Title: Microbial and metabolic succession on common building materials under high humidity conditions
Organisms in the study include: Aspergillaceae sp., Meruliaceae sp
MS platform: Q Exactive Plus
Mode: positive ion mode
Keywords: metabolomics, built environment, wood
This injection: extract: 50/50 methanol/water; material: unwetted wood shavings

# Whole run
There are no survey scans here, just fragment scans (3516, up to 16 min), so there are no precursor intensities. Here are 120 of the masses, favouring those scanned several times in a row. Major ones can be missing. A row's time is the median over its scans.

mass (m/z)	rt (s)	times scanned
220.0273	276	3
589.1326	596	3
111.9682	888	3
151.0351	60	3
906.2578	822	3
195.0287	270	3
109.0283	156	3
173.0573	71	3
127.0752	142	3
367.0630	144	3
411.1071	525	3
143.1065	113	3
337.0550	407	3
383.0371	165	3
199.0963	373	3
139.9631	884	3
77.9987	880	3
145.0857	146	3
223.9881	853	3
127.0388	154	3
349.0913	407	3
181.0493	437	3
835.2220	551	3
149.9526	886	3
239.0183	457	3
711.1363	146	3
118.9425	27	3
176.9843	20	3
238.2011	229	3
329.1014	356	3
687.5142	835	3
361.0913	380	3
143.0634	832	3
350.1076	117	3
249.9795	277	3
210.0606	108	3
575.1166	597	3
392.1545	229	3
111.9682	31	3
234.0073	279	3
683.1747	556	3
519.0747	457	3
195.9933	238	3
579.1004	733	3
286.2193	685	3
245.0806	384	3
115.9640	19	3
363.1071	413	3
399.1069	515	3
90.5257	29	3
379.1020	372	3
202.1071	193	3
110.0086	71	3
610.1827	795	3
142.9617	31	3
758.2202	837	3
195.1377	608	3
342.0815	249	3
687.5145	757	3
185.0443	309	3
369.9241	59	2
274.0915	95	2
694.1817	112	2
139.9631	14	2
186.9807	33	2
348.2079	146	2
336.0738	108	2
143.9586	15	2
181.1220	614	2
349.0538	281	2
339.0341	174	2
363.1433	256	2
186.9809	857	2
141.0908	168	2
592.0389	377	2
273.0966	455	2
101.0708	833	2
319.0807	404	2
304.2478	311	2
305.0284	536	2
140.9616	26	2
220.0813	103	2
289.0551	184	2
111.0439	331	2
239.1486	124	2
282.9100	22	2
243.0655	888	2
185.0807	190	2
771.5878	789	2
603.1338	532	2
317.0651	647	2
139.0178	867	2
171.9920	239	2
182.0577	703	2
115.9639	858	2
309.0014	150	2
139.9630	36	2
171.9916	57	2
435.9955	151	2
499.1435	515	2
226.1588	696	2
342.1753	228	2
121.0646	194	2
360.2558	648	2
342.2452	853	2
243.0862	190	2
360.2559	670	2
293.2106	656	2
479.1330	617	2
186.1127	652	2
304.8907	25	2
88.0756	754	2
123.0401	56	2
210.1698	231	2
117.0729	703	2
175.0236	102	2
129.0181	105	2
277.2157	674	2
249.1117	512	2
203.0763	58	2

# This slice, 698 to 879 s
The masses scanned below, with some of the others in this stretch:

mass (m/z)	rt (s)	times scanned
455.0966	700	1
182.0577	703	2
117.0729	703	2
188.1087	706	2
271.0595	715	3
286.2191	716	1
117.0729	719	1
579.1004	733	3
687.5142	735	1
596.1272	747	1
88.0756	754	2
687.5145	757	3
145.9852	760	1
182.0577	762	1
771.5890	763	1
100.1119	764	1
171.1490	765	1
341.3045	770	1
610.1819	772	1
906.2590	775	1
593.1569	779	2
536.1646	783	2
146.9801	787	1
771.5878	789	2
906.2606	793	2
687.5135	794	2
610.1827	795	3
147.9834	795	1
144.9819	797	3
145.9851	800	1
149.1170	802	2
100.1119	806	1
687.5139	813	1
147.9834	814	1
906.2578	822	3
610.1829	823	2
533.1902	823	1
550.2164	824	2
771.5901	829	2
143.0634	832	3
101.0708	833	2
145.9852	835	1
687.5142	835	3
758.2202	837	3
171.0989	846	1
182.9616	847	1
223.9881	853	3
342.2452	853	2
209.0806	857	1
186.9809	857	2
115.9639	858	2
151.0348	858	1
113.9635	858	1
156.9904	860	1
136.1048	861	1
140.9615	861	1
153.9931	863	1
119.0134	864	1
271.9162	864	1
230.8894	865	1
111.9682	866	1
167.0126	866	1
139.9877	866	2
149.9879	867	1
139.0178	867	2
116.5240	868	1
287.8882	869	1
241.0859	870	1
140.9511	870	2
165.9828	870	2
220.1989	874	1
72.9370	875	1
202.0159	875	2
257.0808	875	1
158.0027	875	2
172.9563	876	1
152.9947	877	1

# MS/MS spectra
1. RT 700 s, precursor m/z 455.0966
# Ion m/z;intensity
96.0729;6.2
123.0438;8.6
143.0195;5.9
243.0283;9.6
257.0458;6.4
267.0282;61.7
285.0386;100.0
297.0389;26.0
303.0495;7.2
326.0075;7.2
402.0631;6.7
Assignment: Ion formula probably C23H19O10+.
Candidates for C23H18O10 [M+H]+, with the chance of each:
  [4-(5,6,7-triacetyloxy-4-oxochromen-2-yl)phenyl] acetate, CC(=O)Oc1ccc(-c2cc(=O)c3c(OC(C)=O)c(OC(C)=O)c(OC(C)=O)cc3o2)cc1 14%
  [4-(5,6,7-triacetyloxy-4-oxochromen-3-yl)phenyl] acetate, CC(=O)Oc1ccc(-c2coc3cc(OC(C)=O)c(OC(C)=O)c(OC(C)=O)c3c2=O)cc1 3%
  none of these 83%
Peaks:
  123.0438 C7H7O2+
  243.0283 C13H7O5+
  285.0386 C15H9O6+
  297.0389 C16H9O6+
  303.0495 C15H11O7+

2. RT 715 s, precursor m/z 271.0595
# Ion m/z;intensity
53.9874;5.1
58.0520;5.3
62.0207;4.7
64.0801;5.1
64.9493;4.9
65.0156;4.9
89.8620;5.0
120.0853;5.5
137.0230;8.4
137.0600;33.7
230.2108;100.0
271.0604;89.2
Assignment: Ion formula C15H11O5+; adduct and structure open. A better scan would help confirm this.

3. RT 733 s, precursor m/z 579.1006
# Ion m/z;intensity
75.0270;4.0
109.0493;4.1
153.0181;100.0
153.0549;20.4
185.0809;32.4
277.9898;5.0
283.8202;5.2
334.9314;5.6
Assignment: Likely formula C22H26O16S ([M+H]+, ion C22H27O16S+).
Candidates for C22H26O16S [M+H]+, with the chance of each:
  COc1cc(OC2OC(COS(=O)(=O)O)C(O)C(OC(=O)c3cc(O)c(O)c(O)c3)C2O)cc(OC)c1OC 18%
  none of these 82%
Peaks:
  75.0270 C3H7S+
  109.0493 C3H9O4+
  153.0181 C7H5O4+
  153.0549 C8H9O3+
  185.0809 C9H13O4+

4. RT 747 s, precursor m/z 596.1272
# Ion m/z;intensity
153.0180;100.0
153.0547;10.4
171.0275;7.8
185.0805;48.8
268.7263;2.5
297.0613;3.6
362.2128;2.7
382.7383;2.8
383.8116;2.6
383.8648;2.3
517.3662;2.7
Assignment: Tentatively COc1cc(OC2OC(COS(=O)(=O)O)C(O)C(OC(=O)c3cc(O)c(O)c(O)c3)C2O)cc(OC)c1OC or a related isomer (C22H26O16S, [M+NH4]+).
Candidates for C22H26O16S [M+NH4]+, with the chance of each:
  COc1cc(OC2OC(COS(=O)(=O)O)C(O)C(OC(=O)c3cc(O)c(O)c(O)c3)C2O)cc(OC)c1OC 38%
  none of these 62%
Peaks:
  153.0180 C7H5O4+
  153.0547 C8H9O3+
  185.0805 C9H13O4+

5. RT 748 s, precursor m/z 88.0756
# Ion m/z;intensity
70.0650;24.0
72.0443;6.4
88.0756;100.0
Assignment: Likely formula C4H9NO ([M+H]+, ion C4H10NO+). A better scan would help confirm this.
Candidates for C4H9NO [M+H]+, with the chance of each:
  2-(1-Aziridinyl)ethanol, OCCN1CC1 26%
  3-aminobut-3-en-2-ol, C=C(N)C(C)O 5%
  2-(methylamino)prop-2-en-1-ol, C=C(CO)NC 4%
  none of these 65%
Peaks:
  70.0650 C4H8N+
  72.0443 C3H6NO+
  88.0756 C4H10NO+ precursor

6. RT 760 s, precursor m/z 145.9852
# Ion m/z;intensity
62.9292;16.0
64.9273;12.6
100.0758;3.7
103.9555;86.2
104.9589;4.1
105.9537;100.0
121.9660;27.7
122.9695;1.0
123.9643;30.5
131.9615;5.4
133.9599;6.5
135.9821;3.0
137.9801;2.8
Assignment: Likely inorganic or metal-containing ion.

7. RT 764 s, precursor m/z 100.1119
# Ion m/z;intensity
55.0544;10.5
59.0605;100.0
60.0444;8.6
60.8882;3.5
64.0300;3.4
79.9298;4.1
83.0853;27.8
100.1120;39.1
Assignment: Ion formula C6H14N+; adduct and structure open.

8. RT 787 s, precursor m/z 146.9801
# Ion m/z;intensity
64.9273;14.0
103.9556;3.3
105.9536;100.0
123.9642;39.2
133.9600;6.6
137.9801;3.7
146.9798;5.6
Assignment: Likely inorganic or metal-containing ion.

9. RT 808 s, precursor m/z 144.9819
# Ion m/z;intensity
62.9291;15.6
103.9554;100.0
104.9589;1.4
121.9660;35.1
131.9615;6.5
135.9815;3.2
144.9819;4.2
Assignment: Likely inorganic or metal-containing ion.

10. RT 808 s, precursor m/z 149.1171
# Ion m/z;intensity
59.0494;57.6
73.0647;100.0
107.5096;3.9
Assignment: Likely formula C7H16O3 ([M+H]+, ion C7H17O3+). Likely class: Organooxygen compounds.
Candidates for C7H16O3 [M+H]+, with the chance of each:
  1-(1-methoxypropan-2-yloxy)propan-2-ol, COCC(C)OCC(C)O 21%
  2-(2-methoxypropoxy)propan-1-ol, COC(C)COC(C)CO 3%
  none of these 76%
Peaks:
  59.0494 C3H7O+
  73.0647 C4H9O+

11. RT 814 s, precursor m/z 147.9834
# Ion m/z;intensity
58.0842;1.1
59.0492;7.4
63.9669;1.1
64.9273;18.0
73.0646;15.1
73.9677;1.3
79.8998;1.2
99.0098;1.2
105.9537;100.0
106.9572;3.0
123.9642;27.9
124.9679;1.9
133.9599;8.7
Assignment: Likely inorganic or metal-containing ion.

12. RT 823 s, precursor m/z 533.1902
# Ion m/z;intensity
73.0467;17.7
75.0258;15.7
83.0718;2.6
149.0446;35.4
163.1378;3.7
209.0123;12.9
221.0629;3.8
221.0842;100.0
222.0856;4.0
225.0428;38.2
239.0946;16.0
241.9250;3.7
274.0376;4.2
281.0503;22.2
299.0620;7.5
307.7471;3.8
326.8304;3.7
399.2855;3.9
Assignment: Likely siloxane background ion.

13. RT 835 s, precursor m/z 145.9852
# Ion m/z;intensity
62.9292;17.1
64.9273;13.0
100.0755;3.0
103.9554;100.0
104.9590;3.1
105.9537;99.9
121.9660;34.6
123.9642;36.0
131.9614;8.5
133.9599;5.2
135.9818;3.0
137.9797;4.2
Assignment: Likely inorganic or metal-containing ion.

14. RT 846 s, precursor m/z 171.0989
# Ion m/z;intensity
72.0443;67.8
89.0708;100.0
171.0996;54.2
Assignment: Ion formula C7H16NaO3+; adduct and structure open. This ion alone may not settle the call.

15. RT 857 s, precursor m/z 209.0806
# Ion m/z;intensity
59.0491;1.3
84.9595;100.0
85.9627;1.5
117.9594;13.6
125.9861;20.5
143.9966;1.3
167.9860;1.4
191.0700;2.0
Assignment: Ion formula C11H13O4+; adduct and structure open. A better scan would help confirm this. Much of the strong signal is not assigned to this ion.

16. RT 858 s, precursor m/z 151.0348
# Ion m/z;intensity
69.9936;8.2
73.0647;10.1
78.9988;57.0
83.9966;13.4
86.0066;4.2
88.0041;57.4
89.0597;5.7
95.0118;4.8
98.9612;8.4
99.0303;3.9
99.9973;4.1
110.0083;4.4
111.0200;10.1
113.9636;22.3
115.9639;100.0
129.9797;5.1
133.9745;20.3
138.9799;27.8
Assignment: No confident formula. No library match.

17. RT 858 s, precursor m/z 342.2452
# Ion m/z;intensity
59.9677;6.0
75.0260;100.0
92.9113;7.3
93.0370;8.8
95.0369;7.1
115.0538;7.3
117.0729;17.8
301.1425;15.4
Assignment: Ranked ion formulas (unconfirmed): C19H36NO2S+ 0.71. If right, neutral C19H35NO2S, [M+H]+. If C19H36NO2S+: fragments: 117.0729 C6H13S+, 115.0538 C9H7+, 93.0370 C3H9OS+, 75.0260 C3H7S+. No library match.

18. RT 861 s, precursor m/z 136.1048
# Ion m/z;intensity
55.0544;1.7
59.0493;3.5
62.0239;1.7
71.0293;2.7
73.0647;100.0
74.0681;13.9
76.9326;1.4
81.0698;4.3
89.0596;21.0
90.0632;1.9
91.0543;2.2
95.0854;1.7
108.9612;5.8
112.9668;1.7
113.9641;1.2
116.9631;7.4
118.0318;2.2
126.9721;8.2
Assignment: Likely 2-(2-Ethoxyethoxy)ethanol, CCOCCOCCO (C6H14O3, [M+H]+). Likely class: Organooxygen compounds. What was isolated is the M+1 isotope of that ion.

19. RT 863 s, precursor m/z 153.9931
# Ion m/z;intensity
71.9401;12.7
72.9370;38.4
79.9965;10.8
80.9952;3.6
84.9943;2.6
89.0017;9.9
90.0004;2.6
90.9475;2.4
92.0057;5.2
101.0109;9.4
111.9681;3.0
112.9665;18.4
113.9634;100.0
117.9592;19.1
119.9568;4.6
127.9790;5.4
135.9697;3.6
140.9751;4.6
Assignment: Likely inorganic or metal-containing ion.

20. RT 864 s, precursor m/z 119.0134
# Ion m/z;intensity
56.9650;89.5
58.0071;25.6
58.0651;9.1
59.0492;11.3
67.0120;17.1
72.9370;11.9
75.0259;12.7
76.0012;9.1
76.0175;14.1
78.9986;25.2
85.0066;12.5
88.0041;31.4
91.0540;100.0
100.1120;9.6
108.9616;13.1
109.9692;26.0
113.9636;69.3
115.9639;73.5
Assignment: No confident formula. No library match.

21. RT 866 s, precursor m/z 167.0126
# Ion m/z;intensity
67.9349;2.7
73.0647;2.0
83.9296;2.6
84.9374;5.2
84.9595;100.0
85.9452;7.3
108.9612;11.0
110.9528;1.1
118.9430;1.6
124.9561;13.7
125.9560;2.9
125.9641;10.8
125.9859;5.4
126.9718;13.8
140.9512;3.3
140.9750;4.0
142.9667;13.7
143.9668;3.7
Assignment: Likely inorganic or metal-containing ion.

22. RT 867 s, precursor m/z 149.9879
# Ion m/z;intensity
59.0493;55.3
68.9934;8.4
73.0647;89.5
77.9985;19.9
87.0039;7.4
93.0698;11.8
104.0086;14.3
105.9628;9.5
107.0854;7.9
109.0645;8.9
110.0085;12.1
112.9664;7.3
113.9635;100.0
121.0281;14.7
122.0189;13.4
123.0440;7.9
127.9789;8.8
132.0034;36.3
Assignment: No confident formula. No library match.

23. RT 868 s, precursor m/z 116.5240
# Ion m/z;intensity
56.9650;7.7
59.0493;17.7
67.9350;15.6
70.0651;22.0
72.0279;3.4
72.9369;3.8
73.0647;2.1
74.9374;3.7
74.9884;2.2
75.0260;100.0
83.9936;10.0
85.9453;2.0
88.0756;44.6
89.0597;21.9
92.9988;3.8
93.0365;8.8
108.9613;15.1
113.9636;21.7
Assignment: No confident formula. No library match.

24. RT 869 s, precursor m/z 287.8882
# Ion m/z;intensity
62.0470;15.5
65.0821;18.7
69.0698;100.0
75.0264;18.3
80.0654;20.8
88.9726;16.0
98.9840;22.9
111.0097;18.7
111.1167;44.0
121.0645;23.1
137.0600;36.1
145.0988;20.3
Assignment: Low-mass fragments fit 69.0698 C5H9+. No confident formula. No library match.

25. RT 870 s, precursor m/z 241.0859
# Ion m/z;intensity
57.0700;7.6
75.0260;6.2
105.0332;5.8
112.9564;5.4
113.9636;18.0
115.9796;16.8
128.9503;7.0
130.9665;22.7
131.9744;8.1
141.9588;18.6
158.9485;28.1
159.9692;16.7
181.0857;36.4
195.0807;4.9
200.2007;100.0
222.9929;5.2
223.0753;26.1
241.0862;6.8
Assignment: Losses from the precursor: H2O to 223.0753. Low-mass fragments fit 57.0700 C4H9+. No confident formula. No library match.

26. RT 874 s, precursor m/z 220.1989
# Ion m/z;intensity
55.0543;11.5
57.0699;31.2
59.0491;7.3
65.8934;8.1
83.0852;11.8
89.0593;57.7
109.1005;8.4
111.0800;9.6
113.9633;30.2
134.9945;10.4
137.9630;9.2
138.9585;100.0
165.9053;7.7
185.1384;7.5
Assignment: Ion formula probably C12H27O3+. What was isolated is the M+1 isotope of that ion.

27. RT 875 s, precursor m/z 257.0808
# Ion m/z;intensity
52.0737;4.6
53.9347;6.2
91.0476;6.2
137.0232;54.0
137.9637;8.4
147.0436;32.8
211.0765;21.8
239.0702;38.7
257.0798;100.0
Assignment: Tentatively isoliquiritigenin, O=C(C=Cc1ccc(O)cc1)c1ccc(O)cc1O or a related isomer (C15H12O4, [M+H]+).
Candidates for C15H12O4 [M+H]+, with the chance of each:
  isoliquiritigenin, O=C(C=Cc1ccc(O)cc1)c1ccc(O)cc1O 19%
  O=C1C(=C2C=CC(O)=CC2)COc2cc(O)ccc21 9%
  Liquiritigenin, O=C1CC(c2ccc(O)cc2)Oc2cc(O)ccc21 8%
  none of these 64%
Peaks:
  137.0232 C7H5O3+
  147.0436 C9H7O2+
  239.0702 C15H11O3+
  257.0798 C15H13O4+ precursor

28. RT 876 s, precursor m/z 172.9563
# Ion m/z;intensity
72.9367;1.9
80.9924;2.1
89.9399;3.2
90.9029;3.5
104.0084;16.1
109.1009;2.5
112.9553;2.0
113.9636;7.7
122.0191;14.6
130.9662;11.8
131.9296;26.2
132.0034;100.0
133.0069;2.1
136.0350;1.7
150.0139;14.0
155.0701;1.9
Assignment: Likely inorganic or metal-containing ion.

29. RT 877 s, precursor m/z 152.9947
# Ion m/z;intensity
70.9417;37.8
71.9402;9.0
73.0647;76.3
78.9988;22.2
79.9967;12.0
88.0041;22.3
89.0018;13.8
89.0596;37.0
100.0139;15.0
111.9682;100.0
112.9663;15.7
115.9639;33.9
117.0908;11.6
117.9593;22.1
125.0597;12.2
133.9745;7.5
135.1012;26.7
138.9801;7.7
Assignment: No confident formula. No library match.

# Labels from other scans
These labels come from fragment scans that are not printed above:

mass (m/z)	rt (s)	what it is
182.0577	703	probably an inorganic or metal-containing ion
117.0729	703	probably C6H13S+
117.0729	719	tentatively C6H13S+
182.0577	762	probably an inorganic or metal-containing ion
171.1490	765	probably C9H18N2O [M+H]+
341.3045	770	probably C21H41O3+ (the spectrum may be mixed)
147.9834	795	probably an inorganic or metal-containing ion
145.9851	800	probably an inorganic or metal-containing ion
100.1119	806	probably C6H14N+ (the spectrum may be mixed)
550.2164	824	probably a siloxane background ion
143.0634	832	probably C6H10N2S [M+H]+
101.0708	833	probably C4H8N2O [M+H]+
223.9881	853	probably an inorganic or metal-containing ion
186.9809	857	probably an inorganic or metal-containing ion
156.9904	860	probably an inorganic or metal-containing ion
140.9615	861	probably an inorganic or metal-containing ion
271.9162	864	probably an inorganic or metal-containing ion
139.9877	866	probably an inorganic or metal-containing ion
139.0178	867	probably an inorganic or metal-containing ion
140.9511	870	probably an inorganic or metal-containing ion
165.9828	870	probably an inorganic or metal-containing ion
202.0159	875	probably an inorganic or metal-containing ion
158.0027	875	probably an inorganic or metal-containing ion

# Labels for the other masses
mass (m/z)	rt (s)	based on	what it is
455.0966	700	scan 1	tentatively C23H19O10+
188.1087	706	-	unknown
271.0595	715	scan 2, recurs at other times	probably C15H11O5+ (perhaps background, or a peak's tail)
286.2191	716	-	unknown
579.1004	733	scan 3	probably C22H26O16S [M+H]+
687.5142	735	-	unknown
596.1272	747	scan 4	tentatively COc1cc(OC2OC(COS(=O)(=O)O)C(O)C(OC(=O)c3cc(O)c(O)c(O)c3)C2O)cc(OC)c1OC or an isomer, C22H26O16S [M+NH4]+
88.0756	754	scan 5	probably C4H9NO [M+H]+
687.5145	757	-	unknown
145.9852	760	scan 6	probably an inorganic or metal-containing ion
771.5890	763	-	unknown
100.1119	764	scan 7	probably C6H14N+
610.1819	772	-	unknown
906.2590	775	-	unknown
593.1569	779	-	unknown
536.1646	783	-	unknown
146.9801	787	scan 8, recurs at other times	probably an inorganic or metal-containing ion (perhaps background, or a peak's tail)
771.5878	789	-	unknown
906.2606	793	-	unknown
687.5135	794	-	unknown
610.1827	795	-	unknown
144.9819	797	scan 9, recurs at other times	probably an inorganic or metal-containing ion (perhaps background, or a peak's tail)
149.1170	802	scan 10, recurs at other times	probably C7H16O3 [M+H]+ (perhaps background, or a peak's tail)
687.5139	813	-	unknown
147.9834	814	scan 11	probably an inorganic or metal-containing ion
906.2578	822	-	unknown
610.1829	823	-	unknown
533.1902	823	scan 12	probably a siloxane background ion
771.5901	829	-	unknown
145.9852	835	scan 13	probably an inorganic or metal-containing ion
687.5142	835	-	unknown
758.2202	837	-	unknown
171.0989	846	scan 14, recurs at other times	probably C7H16NaO3+ (perhaps background, or a peak's tail)
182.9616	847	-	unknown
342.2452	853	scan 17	unknown
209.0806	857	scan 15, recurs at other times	probably C11H13O4+ (the spectrum may be mixed) (perhaps background, or a peak's tail)
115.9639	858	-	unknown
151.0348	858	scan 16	unknown
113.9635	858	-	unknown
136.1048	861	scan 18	perhaps an isotope peak of C6H15O3+
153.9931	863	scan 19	probably an inorganic or metal-containing ion
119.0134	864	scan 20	unknown
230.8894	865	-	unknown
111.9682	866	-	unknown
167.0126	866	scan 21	probably an inorganic or metal-containing ion
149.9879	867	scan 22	unknown
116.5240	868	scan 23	unknown
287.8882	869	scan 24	unknown
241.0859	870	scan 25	unknown
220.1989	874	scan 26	perhaps an isotope peak of C12H27O3+
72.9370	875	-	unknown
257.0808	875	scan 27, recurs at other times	tentatively isoliquiritigenin or an isomer, C15H12O4 [M+H]+ (perhaps background, or a peak's tail)
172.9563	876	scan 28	probably an inorganic or metal-containing ion
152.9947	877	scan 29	unknown